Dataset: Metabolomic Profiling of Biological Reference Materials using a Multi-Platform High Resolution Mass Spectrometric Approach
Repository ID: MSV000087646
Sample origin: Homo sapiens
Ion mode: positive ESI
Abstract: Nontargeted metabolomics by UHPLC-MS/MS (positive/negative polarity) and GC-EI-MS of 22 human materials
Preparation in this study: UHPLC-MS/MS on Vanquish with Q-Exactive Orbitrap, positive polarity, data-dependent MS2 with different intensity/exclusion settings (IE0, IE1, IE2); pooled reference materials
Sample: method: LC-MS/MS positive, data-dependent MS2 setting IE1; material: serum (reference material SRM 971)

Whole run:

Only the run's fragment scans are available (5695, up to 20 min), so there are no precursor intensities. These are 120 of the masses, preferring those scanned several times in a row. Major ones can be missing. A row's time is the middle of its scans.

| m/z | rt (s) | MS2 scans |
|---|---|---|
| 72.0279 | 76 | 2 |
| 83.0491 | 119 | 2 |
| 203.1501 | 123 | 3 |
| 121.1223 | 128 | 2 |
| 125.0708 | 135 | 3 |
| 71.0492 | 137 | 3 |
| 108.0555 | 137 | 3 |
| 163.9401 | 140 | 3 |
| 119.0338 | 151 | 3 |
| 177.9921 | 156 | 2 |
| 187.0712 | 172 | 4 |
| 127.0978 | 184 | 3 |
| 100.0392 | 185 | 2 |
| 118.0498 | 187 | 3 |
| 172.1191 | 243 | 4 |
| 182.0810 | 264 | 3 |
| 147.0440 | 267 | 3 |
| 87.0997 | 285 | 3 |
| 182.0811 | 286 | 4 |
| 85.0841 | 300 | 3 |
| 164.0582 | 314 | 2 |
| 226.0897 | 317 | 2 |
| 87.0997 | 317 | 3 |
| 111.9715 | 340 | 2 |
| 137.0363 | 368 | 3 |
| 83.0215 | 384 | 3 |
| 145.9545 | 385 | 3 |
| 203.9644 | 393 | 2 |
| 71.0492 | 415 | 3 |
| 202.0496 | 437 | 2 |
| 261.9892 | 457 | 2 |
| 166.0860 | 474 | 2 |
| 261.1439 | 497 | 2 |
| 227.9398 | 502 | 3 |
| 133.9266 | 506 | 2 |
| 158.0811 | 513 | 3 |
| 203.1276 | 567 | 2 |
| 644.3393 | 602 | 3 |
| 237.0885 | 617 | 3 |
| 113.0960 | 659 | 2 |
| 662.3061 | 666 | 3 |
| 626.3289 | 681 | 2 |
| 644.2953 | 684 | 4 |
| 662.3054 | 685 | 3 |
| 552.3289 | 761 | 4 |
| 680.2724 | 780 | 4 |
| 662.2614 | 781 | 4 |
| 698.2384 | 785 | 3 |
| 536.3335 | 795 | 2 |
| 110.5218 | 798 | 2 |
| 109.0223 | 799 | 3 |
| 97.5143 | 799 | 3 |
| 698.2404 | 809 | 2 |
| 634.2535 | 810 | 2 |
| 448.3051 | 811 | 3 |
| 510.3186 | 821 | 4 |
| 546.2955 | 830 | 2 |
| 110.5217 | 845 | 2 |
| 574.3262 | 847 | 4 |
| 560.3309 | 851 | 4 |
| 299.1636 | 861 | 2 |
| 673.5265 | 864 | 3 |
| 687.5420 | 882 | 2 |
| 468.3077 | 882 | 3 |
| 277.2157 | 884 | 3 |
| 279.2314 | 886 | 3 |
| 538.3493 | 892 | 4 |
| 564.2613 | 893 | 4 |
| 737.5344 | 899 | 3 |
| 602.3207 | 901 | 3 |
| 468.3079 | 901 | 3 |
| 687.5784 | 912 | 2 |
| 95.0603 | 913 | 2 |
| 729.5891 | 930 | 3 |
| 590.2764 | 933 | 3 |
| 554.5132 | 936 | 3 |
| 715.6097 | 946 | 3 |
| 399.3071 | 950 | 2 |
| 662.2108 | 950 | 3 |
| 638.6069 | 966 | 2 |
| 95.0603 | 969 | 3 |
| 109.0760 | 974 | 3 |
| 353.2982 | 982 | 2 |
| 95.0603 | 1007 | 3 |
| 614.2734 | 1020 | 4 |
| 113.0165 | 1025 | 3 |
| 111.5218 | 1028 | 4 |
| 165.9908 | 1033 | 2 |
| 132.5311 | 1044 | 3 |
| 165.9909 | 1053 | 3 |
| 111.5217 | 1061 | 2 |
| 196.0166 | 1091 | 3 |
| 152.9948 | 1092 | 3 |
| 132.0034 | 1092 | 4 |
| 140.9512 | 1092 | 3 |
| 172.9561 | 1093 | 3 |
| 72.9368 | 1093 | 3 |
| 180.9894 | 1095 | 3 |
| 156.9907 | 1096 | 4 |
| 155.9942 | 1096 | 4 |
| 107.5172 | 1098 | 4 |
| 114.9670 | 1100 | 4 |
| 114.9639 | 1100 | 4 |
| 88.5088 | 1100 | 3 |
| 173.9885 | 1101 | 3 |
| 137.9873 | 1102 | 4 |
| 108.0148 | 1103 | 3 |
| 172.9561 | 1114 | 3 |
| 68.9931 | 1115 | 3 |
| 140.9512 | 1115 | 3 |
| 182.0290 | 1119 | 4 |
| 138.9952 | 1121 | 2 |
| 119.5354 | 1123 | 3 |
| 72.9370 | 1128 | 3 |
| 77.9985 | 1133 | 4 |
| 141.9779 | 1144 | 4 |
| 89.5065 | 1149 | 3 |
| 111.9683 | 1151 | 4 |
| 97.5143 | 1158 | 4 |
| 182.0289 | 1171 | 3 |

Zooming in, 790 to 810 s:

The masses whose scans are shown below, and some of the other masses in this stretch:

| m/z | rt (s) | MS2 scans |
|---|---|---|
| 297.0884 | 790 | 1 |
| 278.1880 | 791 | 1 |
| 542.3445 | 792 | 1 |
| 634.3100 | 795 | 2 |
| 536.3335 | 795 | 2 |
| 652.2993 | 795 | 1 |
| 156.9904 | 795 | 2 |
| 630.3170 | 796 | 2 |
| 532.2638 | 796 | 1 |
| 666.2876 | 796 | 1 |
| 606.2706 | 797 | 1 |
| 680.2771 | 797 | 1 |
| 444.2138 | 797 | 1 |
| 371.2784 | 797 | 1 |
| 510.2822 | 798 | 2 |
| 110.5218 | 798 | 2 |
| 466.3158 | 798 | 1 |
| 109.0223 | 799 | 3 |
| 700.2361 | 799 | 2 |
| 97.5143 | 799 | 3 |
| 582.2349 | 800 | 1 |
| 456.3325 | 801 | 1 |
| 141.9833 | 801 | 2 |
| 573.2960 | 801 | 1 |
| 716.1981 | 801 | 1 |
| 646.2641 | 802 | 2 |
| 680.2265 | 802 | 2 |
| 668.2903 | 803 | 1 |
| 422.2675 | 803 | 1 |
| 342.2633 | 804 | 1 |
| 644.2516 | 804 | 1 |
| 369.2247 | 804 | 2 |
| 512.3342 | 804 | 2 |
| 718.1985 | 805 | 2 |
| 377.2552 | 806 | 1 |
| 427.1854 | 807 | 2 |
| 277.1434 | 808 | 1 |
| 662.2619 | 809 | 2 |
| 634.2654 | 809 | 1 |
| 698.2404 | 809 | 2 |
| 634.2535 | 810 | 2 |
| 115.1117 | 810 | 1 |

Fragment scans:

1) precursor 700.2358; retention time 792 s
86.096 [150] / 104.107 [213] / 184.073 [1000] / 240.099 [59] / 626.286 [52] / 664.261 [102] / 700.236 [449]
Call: Precursor loses HCl to 664.261. Fragments with one fitting formula: 104.107 C5H14NO+, 86.096 C5H12N+. Formula: undetermined. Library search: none.

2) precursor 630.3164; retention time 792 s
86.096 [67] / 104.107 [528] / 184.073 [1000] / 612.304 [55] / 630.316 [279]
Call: Fragments with one fitting formula: 104.107 C5H14NO+, 86.096 C5H12N+. Formula: undetermined. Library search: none.

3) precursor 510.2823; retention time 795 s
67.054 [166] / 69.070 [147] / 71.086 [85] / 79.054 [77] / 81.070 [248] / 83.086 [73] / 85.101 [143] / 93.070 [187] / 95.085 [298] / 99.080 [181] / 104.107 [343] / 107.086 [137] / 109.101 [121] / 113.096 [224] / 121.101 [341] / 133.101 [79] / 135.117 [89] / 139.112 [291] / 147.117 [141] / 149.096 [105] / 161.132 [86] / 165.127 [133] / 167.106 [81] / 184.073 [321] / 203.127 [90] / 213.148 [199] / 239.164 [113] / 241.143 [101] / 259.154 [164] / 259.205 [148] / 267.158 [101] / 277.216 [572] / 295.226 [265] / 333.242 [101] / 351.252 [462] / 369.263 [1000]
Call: Composition C23H45NO9P+; not identified further. (p = 0.96). Class: Glycerophospholipids. This ion alone may not settle the call.
Peaks:
  67.054 C5H7+
  69.070 C5H9+
  71.086 C5H11+
  79.054 C6H7+
  81.070 C6H9+
  83.086 C6H11+
  85.101 C6H13+
  93.070 C7H9+
  95.085 C7H11+
  99.080 C6H11O+
  104.107 C5H14NO+
  107.086 C8H11+
  109.101 C8H13+
  113.096 C7H13O+
  121.101 C9H13+
  133.101 C10H13+
  135.117 C10H15+
  139.112 C9H15O+
  147.117 C11H15+
  149.096 C10H13O+
  161.132 C12H17+
  165.127 C11H17O+
  167.106 C10H15O2+
  184.073 C5H15NO4P+
  203.127 C10H19O4+
  213.148 C12H21O3+
  239.164 C14H23O3+
  241.143 C13H21O4+
  259.154 C13H23O5+
  259.205 C18H27O+
  267.158 C15H23O4+
  277.216 C18H29O2+
  295.226 C18H31O3+
  333.242 C21H33O3+
  351.252 C21H35O4+
  369.263 C21H37O5+

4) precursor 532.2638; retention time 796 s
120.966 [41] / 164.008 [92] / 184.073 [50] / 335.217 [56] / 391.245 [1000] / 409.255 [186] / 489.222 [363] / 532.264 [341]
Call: Composition C23H44NNaO9P+; not identified further. (p = 0.98). Class: Glycerophospholipids.
Peaks:
  164.008 C2H8NNaO4P+
  391.245 C21H36NaO5+
  409.255 C21H38NaO6+
  489.222 C21H39NaO9P+ loss of C2H5N
  532.264 C23H44NNaO9P+ (precursor)

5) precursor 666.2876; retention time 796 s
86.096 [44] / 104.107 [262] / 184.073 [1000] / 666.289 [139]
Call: Fragments with one fitting formula: 104.107 C5H14NO+. Formula: undetermined. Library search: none.

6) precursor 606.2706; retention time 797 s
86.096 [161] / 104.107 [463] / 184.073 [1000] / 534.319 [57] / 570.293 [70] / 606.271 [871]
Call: Fragments with one fitting formula: 104.107 C5H14NO+, 86.096 C5H12N+. Formula: undetermined. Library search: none.

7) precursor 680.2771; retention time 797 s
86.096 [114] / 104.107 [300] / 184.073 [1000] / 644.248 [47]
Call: Fragments with one fitting formula: 104.107 C5H14NO+, 86.096 C5H12N+. Formula: undetermined. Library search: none.

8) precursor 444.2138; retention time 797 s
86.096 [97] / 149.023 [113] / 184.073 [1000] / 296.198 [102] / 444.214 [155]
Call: Tentative formulas, best first: C21H35NO7P+ 0.76; C26H31NNaO4+ 0.12. If right, neutral C21H34NO7P, [M+H]+. If C21H35NO7P+: peaks explained: 296.198 C13H31NO4P+, 184.073 C5H15NO4P+, 149.023 C8H5O3+, 86.096 C5H12N+. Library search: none.

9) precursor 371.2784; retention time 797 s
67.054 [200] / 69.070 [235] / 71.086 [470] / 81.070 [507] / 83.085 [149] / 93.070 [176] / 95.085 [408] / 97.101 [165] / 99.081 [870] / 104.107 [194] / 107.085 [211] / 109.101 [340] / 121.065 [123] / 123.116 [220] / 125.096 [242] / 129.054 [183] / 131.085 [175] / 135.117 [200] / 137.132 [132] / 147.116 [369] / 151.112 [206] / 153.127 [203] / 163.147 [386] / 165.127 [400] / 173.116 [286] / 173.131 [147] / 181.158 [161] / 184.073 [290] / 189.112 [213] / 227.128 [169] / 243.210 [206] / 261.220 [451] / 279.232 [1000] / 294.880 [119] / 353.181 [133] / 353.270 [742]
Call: Tentatively the lipid MG 18:2;O (C21H38O5, [M+H]+). (p = 0.68).
Peaks:
  67.054 C5H7+
  69.070 C5H9+
  71.086 C5H11+
  81.070 C6H9+
  83.085 C6H11+
  93.070 C7H9+
  95.085 C7H11+
  97.101 C7H13+
  99.081 C6H11O+
  107.085 C8H11+
  109.101 C8H13+
  121.065 C8H9O+
  123.116 C9H15+
  125.096 C8H13O+
  129.054 C6H9O3+
  131.085 C10H11+
  135.117 C10H15+
  137.132 C10H17+
  147.116 C11H15+
  151.112 C10H15O+
  153.127 C10H17O+
  163.147 C12H19+
  165.127 C11H17O+
  173.116 C9H17O3+
  181.158 C12H21O+
  189.112 C9H17O4+
  227.128 C12H19O4+
  243.210 C18H27+
  261.220 C18H29O+
  279.232 C18H31O2+ loss of C3H8O3

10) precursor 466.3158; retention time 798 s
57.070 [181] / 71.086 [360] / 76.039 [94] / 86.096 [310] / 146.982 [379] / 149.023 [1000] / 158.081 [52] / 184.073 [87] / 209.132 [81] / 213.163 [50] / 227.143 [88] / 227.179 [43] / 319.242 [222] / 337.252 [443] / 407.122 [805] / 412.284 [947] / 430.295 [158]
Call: Tentative composition C26H44NO6+. (p = 0.59).
Peaks:
  57.070 C4H9+
  71.086 C5H11+
  149.023 C8H5O3+
  158.081 C7H12NO3+
  209.132 C16H17+
  213.163 C16H21+
  227.143 C16H19O+
  227.179 C17H23+
  319.242 C24H31+
  337.252 C24H33O+
  412.284 C26H38NO3+ loss of 3 H2O
  430.295 C26H40NO4+ loss of 2 H2O

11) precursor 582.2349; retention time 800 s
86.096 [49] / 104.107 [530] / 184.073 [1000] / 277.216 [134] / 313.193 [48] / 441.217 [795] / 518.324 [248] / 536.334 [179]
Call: Precursor loses C2H8NO4P to 441.217. Fragments with one fitting formula: 104.107 C5H14NO+. Formula: undetermined. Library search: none.

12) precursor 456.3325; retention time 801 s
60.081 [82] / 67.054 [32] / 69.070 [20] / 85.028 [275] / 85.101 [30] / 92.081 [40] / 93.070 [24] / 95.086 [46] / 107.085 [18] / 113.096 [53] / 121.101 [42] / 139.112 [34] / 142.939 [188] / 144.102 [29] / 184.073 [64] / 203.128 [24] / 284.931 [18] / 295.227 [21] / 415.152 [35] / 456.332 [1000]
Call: Lipid: CAR 18:2;O2 (C25H45NO6, [M+H]+). The places of the oxygens and of any double bond are not determined.
Peaks:
  60.081 C3H10N+
  67.054 C5H7+
  69.070 C5H9+
  85.028 C4H5O2+
  85.101 C6H13+
  93.070 C7H9+
  95.086 C7H11+
  107.085 C8H11+
  113.096 C7H13O+
  121.101 C9H13+
  139.112 C9H15O+
  144.102 C7H14NO2+
  203.128 C10H19O4+
  295.227 C18H31O3+
  456.332 C25H46NO6+ (precursor)

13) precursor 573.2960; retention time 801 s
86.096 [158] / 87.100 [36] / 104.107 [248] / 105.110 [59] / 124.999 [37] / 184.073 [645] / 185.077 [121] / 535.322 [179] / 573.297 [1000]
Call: Fragments with one fitting formula: 104.107 C5H14NO+, 86.096 C5H12N+. Tentative formulas, best first: C34H41N2O6+ 0.10. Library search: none.

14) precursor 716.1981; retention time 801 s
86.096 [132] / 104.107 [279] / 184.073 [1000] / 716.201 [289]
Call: Fragments with one fitting formula: 104.107 C5H14NO+, 86.096 C5H12N+. Formula: undetermined. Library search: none.

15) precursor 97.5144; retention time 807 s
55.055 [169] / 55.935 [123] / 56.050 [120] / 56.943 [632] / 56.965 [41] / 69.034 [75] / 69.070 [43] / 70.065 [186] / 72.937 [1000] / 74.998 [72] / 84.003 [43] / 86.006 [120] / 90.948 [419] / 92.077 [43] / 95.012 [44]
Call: Formula: undetermined. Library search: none.

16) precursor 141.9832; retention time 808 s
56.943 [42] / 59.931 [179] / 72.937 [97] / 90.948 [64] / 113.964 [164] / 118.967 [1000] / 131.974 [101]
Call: Likely inorganic or metal-containing ion. (p = 0.80)

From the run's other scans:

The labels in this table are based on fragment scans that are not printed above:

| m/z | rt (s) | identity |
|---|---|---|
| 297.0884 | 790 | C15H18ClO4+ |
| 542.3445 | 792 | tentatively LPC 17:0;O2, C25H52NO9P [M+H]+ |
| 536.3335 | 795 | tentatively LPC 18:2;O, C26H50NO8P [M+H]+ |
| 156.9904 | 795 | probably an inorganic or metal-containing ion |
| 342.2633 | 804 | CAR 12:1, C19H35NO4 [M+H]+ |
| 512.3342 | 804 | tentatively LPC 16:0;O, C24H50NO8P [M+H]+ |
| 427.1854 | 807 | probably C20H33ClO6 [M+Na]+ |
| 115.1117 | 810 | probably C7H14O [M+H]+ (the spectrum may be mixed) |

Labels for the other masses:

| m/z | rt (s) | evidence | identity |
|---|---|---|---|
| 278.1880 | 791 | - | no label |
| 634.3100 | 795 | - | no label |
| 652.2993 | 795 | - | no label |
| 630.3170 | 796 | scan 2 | no label |
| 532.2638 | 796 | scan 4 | C23H44NNaO9P+ |
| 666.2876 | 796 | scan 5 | no label |
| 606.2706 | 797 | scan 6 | no label |
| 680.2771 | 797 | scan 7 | no label |
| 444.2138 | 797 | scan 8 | no label |
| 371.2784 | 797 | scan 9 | tentatively MG 18:2;O, C21H38O5 [M+H]+ |
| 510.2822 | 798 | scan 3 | probably C23H45NO9P+ |
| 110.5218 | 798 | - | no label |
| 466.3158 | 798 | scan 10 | tentatively C26H44NO6+ |
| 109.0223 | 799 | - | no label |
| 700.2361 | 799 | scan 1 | no label |
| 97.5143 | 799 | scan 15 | no label |
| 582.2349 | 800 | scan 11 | no label |
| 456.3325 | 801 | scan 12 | CAR 18:2;O2, C25H45NO6 [M+H]+ |
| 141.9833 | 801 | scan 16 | probably an inorganic or metal-containing ion |
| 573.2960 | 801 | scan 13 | no label |
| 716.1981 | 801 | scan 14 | no label |
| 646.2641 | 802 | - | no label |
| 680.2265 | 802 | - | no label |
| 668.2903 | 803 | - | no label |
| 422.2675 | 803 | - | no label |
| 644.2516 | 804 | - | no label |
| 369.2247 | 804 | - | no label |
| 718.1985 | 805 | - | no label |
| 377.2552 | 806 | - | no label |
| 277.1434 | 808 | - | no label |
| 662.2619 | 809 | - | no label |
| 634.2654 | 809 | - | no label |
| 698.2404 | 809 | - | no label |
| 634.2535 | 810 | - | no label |